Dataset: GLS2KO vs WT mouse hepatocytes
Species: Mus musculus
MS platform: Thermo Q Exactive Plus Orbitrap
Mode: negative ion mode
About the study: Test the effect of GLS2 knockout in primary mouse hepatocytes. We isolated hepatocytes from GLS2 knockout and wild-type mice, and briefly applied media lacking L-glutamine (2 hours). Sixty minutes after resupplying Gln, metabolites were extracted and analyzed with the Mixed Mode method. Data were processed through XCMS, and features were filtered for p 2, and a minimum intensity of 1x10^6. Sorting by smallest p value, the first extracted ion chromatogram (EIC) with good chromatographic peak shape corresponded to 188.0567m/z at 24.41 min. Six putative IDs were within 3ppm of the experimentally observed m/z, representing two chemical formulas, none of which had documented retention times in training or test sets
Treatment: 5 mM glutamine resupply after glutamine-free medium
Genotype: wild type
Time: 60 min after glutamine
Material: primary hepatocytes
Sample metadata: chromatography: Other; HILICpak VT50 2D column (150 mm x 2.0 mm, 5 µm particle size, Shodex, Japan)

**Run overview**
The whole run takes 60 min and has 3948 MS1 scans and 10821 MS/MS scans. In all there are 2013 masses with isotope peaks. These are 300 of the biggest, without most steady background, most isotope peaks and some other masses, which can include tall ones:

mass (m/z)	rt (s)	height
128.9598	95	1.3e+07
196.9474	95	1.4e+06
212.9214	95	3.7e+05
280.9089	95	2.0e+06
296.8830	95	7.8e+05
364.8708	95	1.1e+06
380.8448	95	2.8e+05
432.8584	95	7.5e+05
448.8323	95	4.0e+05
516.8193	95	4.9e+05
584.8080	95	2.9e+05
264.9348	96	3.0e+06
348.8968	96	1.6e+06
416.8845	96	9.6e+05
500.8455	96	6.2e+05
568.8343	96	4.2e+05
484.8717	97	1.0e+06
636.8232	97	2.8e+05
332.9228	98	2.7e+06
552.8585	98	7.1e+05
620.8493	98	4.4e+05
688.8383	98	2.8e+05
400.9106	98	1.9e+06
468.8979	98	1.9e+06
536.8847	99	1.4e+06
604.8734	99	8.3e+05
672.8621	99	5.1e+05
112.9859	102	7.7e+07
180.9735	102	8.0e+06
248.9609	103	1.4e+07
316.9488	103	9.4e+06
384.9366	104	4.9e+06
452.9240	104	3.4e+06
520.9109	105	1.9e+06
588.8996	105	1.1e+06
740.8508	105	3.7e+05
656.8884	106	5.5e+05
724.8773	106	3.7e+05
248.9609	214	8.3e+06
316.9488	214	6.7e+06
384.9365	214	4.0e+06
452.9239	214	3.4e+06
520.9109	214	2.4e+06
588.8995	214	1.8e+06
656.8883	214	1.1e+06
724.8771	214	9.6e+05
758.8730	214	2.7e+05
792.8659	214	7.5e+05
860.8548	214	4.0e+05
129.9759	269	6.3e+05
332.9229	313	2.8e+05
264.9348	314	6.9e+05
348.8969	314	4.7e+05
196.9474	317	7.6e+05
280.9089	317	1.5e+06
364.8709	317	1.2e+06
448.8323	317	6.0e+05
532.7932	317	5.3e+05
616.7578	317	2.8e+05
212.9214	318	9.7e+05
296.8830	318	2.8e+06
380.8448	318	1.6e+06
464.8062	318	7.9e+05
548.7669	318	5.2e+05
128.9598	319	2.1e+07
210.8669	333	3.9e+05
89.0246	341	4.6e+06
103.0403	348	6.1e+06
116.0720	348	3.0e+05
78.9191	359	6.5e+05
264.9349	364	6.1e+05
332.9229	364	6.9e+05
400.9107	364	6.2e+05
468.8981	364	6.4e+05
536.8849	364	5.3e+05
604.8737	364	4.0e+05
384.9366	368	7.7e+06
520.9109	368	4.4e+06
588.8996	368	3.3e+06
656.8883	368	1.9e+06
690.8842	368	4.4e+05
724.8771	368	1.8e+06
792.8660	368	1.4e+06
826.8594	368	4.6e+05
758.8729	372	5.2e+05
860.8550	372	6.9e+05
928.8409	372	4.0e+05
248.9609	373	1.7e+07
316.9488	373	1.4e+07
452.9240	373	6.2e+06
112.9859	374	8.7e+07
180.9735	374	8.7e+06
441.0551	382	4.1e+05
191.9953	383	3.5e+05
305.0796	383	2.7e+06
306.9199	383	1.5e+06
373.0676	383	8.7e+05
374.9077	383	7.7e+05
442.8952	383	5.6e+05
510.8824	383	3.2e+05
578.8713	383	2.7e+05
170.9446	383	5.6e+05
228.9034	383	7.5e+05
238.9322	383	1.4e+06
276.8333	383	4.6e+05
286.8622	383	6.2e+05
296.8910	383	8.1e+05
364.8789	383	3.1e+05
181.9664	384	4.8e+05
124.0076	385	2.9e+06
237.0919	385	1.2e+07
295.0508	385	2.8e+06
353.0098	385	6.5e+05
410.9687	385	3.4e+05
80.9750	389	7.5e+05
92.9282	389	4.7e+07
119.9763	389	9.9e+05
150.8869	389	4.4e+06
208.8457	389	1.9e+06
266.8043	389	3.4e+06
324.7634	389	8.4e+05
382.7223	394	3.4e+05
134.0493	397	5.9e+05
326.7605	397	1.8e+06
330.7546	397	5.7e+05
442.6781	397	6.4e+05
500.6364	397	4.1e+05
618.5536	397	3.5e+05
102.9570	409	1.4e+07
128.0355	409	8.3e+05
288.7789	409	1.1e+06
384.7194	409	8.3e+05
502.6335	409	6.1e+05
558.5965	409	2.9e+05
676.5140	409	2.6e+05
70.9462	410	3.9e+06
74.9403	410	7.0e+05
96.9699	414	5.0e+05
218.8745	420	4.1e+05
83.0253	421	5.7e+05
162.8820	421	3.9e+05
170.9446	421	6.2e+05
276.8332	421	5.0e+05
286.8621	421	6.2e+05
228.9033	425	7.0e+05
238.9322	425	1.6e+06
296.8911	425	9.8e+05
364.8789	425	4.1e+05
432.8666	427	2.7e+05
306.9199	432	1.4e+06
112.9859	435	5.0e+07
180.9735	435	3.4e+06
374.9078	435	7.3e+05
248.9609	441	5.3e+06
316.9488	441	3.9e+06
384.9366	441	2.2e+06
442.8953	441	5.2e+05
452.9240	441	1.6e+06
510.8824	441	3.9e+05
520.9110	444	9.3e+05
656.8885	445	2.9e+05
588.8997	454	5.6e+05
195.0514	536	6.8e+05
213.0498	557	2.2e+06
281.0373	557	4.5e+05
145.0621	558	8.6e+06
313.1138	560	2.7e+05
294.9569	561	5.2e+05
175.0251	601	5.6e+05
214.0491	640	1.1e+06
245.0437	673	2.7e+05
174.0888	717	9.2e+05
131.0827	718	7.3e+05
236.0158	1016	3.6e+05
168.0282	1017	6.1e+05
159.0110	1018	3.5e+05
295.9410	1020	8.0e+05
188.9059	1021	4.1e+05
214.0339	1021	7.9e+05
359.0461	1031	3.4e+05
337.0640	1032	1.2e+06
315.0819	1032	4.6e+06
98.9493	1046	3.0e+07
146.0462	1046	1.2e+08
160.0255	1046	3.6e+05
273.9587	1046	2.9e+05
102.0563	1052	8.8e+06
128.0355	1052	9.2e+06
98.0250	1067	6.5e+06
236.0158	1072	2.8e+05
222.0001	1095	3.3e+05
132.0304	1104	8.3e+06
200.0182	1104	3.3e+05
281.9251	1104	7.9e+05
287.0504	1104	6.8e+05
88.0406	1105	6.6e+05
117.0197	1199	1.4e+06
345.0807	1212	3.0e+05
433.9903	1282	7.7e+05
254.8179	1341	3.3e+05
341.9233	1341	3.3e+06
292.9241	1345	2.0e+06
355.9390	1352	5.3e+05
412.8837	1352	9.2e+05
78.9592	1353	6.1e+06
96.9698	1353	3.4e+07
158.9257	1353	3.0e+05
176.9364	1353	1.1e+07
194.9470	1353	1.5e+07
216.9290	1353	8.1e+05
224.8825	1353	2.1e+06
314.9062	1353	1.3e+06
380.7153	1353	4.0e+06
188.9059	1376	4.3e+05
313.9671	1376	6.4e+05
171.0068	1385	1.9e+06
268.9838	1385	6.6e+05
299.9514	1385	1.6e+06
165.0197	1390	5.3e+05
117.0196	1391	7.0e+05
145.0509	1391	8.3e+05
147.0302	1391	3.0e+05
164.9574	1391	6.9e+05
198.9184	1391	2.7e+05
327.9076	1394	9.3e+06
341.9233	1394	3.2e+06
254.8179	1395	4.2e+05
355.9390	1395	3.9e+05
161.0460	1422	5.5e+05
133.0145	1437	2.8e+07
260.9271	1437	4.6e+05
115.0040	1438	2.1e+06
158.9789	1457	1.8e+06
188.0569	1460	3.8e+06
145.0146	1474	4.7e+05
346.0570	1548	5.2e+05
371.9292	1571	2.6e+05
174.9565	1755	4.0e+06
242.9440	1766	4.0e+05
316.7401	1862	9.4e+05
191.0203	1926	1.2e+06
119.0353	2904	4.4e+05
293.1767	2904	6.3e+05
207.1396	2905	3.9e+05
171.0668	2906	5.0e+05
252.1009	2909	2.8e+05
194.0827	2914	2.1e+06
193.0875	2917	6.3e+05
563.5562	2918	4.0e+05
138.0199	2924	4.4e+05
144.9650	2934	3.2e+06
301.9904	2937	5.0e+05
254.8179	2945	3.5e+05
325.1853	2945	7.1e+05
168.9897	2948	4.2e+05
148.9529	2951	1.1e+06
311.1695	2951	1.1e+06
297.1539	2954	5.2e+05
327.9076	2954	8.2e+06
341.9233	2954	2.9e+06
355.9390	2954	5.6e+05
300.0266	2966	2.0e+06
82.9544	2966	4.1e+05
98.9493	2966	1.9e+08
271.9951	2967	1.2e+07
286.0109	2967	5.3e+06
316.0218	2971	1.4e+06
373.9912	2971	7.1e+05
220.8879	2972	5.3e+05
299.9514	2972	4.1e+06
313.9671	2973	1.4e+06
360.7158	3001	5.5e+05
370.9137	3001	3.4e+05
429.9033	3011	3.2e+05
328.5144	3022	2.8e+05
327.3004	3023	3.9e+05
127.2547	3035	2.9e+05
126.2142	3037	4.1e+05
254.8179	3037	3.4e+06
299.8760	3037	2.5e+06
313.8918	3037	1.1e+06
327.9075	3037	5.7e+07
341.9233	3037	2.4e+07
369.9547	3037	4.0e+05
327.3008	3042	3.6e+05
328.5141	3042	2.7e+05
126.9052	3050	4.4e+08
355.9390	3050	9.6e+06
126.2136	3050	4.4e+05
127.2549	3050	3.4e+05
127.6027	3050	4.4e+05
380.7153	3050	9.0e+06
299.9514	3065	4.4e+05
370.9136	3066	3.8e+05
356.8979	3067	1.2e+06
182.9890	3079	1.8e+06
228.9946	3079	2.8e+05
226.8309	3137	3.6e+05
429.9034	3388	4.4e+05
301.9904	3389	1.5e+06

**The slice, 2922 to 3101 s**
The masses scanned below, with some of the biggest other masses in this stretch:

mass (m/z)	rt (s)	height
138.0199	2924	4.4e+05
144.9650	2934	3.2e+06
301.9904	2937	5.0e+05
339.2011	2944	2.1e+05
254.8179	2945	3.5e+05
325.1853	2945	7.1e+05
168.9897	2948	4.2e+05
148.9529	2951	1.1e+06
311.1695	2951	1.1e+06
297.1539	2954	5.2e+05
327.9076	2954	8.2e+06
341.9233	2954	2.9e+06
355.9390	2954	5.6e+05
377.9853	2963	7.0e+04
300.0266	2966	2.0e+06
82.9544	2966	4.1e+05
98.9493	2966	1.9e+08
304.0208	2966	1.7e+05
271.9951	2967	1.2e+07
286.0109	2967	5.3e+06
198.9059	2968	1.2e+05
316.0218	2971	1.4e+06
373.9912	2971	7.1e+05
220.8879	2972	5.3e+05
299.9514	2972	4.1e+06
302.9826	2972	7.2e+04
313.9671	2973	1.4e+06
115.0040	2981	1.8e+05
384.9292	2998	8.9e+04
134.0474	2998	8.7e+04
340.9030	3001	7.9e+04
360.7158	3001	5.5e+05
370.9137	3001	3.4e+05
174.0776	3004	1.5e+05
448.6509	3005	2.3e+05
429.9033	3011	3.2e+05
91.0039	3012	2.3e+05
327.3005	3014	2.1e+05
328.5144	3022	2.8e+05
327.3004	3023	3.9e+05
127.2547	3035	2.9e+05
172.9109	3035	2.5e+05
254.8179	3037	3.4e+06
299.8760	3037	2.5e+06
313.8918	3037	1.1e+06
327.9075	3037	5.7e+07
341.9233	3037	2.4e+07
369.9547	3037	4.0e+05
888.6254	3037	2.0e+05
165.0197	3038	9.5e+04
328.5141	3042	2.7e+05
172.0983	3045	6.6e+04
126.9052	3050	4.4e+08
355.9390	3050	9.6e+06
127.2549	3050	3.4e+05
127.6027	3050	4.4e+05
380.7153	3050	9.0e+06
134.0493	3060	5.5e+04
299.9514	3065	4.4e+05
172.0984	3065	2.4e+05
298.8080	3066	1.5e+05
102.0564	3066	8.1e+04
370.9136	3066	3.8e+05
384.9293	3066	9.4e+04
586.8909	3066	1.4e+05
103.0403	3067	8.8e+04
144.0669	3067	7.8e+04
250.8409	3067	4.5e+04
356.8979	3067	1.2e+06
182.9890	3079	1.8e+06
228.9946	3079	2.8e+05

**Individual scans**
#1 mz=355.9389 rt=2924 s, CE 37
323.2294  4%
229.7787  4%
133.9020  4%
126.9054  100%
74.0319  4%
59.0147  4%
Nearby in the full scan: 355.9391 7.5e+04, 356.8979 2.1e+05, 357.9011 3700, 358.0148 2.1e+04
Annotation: Likely inorganic or metal-containing ion.

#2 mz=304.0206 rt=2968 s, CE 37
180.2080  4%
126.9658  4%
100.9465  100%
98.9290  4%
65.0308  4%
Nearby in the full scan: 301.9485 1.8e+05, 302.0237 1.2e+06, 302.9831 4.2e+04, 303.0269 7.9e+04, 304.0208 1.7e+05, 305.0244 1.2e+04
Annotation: Likely inorganic or metal-containing ion.

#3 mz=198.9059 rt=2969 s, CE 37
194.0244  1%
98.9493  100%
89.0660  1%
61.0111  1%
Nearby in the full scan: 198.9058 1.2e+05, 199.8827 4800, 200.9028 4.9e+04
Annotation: Likely inorganic or metal-containing ion.

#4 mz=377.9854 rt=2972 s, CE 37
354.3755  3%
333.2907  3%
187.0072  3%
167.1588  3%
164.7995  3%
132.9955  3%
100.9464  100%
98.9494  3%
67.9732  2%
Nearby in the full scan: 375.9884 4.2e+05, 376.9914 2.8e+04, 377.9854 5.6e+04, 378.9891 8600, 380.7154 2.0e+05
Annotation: Likely inorganic or metal-containing ion.

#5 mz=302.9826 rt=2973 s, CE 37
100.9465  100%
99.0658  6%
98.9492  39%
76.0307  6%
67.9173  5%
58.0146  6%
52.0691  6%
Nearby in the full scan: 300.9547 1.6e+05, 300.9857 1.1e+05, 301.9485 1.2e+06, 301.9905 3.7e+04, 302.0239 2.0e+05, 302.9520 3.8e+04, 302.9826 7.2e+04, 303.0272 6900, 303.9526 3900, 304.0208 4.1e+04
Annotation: Likely inorganic or metal-containing ion.

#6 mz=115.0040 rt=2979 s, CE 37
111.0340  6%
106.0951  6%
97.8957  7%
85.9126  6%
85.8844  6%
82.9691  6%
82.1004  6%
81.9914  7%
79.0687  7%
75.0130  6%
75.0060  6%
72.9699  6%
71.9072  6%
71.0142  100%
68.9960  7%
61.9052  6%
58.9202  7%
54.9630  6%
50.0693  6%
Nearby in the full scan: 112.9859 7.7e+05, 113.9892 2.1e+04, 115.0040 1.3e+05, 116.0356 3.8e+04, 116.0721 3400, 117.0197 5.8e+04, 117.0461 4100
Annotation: Ion formula C4H3O4-; adduct and structure open.

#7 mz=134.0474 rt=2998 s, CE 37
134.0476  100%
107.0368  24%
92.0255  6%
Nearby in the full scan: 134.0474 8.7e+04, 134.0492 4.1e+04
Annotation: Adenine, Nc1nc[nH]c2ncnc1-2; C5H5N5, [M-H]-. No standard was run.
Candidates for C5H5N5 [M-H]-, with the chance of each: Adenine, Nc1nc[nH]c2ncnc1-2 95%; not listed 5%

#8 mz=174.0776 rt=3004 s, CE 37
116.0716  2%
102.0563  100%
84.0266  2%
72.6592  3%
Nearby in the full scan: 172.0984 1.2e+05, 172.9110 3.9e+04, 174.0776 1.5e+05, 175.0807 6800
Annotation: Likely formula C7H13NO4 ([M-H]-, ion C7H12NO4-).
Candidates for C7H13NO4 [M-H]-, with the chance of each: Spermidic acid, O=C(O)CCCNCCC(=O)O 14%; not listed 86%

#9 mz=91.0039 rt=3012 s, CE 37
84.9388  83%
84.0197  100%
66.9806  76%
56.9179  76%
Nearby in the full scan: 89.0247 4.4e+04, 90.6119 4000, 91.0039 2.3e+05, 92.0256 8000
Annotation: Ion formula probably C2H3O4-. Some main peaks are unassigned, so the spectrum may be mixed.

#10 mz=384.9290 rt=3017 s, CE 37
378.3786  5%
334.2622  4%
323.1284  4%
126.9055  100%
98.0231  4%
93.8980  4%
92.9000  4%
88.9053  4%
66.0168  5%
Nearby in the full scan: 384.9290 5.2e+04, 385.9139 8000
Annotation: Likely inorganic or metal-containing ion.

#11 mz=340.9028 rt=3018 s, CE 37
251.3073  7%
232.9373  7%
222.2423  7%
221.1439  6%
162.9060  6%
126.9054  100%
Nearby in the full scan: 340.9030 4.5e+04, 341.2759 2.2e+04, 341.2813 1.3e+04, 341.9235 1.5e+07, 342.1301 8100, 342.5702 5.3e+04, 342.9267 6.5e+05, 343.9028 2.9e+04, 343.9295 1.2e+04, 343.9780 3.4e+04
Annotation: Likely inorganic or metal-containing ion.

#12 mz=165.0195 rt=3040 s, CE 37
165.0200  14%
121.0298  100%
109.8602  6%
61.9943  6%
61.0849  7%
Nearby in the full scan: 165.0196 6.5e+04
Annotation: Likely formula C8H6O4 ([M-H]-, ion C8H5O4-).

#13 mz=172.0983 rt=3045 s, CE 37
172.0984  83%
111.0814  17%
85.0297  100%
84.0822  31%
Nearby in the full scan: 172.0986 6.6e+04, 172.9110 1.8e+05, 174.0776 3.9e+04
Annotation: Likely formula C8H15NO3 ([M-H]-, ion C8H14NO3-).

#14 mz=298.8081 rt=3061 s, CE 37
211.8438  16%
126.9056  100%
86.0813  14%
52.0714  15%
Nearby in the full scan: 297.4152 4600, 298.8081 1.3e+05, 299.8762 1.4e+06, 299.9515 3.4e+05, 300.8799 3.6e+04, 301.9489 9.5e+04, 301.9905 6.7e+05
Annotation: Likely inorganic or metal-containing ion.

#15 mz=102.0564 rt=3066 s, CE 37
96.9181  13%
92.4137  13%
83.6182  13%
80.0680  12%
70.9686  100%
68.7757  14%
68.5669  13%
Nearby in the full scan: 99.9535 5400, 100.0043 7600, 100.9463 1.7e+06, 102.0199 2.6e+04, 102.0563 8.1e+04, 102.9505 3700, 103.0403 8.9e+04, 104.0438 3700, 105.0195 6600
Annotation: Ion formula C4H8NO2-; adduct and structure open. Some main peaks are unassigned, so the spectrum may be mixed.

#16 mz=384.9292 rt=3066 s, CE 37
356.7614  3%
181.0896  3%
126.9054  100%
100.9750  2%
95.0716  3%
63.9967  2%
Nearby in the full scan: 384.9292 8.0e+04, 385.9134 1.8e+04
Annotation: Likely inorganic or metal-containing ion.

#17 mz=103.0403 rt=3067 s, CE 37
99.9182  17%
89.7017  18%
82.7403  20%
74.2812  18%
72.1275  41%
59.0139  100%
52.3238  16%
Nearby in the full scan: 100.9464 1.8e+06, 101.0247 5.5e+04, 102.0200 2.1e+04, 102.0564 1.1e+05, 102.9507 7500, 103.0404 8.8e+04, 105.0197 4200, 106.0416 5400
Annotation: Ion formula C4H7O3-; adduct and structure open. This scan alone may not settle the call.

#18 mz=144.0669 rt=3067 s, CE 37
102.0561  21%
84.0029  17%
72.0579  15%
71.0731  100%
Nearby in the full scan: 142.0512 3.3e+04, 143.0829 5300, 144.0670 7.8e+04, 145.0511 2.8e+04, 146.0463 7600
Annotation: Neutral losses: C2H2O to 102.0561. Likely formula C6H11NO3 ([M-H]-, ion C6H10NO3-).

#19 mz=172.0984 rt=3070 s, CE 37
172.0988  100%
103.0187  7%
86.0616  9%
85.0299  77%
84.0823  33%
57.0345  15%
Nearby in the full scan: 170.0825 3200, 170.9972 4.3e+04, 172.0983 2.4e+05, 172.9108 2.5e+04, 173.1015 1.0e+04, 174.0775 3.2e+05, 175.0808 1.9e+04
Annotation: Likely formula C8H15NO3 ([M-H]-, ion C8H14NO3-).
Candidates for C8H15NO3 [M-H]-, with the chance of each: CC(C)(C(=O)O)N1CCOCC1 33%; not listed 67%

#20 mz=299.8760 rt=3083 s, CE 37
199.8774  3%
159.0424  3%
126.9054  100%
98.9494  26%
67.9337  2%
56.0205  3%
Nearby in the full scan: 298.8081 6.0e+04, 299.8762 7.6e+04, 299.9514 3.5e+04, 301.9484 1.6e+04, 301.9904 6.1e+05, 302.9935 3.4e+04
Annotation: Likely inorganic or metal-containing ion.

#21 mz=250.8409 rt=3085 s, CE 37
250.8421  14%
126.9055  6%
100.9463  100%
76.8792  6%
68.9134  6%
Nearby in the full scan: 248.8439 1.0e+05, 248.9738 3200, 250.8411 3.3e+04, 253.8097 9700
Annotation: Likely inorganic or metal-containing ion.

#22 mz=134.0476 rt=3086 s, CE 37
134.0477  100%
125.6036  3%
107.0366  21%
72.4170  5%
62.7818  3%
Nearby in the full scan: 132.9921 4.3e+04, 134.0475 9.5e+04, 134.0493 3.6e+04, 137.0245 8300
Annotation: Neutral losses: HCN to 107.0366. Tentatively Adenine, Nc1nc[nH]c2ncnc1-2 (C5H5N5, [M-H]-). This scan alone may not settle the call.
Candidates for C5H5N5 [M-H]-, with the chance of each: Adenine, Nc1nc[nH]c2ncnc1-2 64%; 3H-imidazo[4,5-b]pyrazin-5-amine, Nc1cnc2nc[nH]c2n1 5%; 2-Aminopurine, Nc1ncc2[nH]cnc2n1 4%; 4-amino-1H-imidazole-5-carboximidoyl isocyanide, [C-]#[N+]C(=N)c1[nH]cnc1N 4%; not listed 23%

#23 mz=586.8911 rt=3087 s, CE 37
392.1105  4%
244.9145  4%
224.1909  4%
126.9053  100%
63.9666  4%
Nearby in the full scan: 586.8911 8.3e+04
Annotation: Likely inorganic or metal-containing ion.

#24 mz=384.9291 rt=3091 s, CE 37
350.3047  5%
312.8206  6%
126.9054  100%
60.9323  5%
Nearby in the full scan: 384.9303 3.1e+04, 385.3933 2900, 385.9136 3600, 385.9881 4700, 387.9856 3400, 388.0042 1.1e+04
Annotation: Likely inorganic or metal-containing ion.

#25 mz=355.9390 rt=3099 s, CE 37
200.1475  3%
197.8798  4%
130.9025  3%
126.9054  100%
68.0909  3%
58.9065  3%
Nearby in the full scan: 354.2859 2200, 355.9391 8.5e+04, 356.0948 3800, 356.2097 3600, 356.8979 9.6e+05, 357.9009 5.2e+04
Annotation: Likely inorganic or metal-containing ion.

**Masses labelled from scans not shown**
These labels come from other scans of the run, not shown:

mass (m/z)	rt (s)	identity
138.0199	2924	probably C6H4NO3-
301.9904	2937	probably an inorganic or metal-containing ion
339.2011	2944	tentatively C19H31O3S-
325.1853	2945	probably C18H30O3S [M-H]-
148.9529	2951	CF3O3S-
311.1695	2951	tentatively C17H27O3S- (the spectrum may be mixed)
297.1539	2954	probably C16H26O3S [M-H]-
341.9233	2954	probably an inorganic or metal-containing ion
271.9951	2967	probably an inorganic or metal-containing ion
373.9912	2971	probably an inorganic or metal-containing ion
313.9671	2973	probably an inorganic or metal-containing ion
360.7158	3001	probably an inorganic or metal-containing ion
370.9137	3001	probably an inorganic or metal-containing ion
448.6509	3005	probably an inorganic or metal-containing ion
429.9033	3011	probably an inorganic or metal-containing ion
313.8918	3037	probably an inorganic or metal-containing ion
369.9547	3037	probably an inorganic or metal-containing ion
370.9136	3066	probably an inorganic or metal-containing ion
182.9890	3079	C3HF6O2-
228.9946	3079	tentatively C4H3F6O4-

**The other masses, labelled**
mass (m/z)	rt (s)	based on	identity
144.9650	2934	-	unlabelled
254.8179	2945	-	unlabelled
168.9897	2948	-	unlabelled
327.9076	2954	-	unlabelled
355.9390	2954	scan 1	probably an inorganic or metal-containing ion
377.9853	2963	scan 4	probably an inorganic or metal-containing ion
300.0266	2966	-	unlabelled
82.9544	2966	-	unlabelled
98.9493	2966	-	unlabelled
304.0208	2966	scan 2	probably an inorganic or metal-containing ion
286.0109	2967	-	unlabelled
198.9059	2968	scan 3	probably an inorganic or metal-containing ion
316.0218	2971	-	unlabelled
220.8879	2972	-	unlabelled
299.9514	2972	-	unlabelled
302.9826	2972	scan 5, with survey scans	probably an isotope peak of 300.9856
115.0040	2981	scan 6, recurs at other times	C4H3O4- (perhaps background, or a peak's tail)
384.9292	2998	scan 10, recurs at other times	probably an inorganic or metal-containing ion (perhaps background, or a peak's tail)
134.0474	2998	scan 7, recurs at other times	Adenine, C5H5N5 [M-H]- (perhaps background, or a peak's tail)
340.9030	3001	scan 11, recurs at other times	probably an inorganic or metal-containing ion (perhaps background, or a peak's tail)
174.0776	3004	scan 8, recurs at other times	probably C7H13NO4 [M-H]- (perhaps background, or a peak's tail)
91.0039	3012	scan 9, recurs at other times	tentatively C2H3O4- (the spectrum may be mixed) (perhaps background, or a peak's tail)
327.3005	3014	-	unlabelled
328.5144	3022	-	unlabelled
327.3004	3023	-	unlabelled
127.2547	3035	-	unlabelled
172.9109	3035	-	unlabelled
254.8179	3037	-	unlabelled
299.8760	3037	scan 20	probably an inorganic or metal-containing ion
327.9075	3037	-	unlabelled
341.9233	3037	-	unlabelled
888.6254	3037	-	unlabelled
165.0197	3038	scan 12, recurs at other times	probably C8H6O4 [M-H]- (perhaps background, or a peak's tail)
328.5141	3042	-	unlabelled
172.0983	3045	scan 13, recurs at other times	probably C8H15NO3 [M-H]- (perhaps background, or a peak's tail)
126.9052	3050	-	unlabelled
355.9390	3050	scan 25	probably an inorganic or metal-containing ion
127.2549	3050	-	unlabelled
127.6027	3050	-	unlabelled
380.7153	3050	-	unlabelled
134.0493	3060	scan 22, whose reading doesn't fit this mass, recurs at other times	unlabelled (perhaps background, or a peak's tail)
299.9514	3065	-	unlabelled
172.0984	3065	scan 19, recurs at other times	probably C8H15NO3 [M-H]- (perhaps background, or a peak's tail)
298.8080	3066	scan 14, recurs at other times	probably an inorganic or metal-containing ion (perhaps background, or a peak's tail)
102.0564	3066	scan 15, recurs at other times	probably C4H8NO2- (the spectrum may be mixed) (perhaps background, or a peak's tail)
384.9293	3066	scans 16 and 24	probably an inorganic or metal-containing ion
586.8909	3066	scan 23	probably an inorganic or metal-containing ion
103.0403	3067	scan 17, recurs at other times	probably C4H7O3- (perhaps background, or a peak's tail)
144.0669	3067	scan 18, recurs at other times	probably C6H11NO3 [M-H]- (perhaps background, or a peak's tail)
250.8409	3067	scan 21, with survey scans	probably an isotope peak of 248.8439
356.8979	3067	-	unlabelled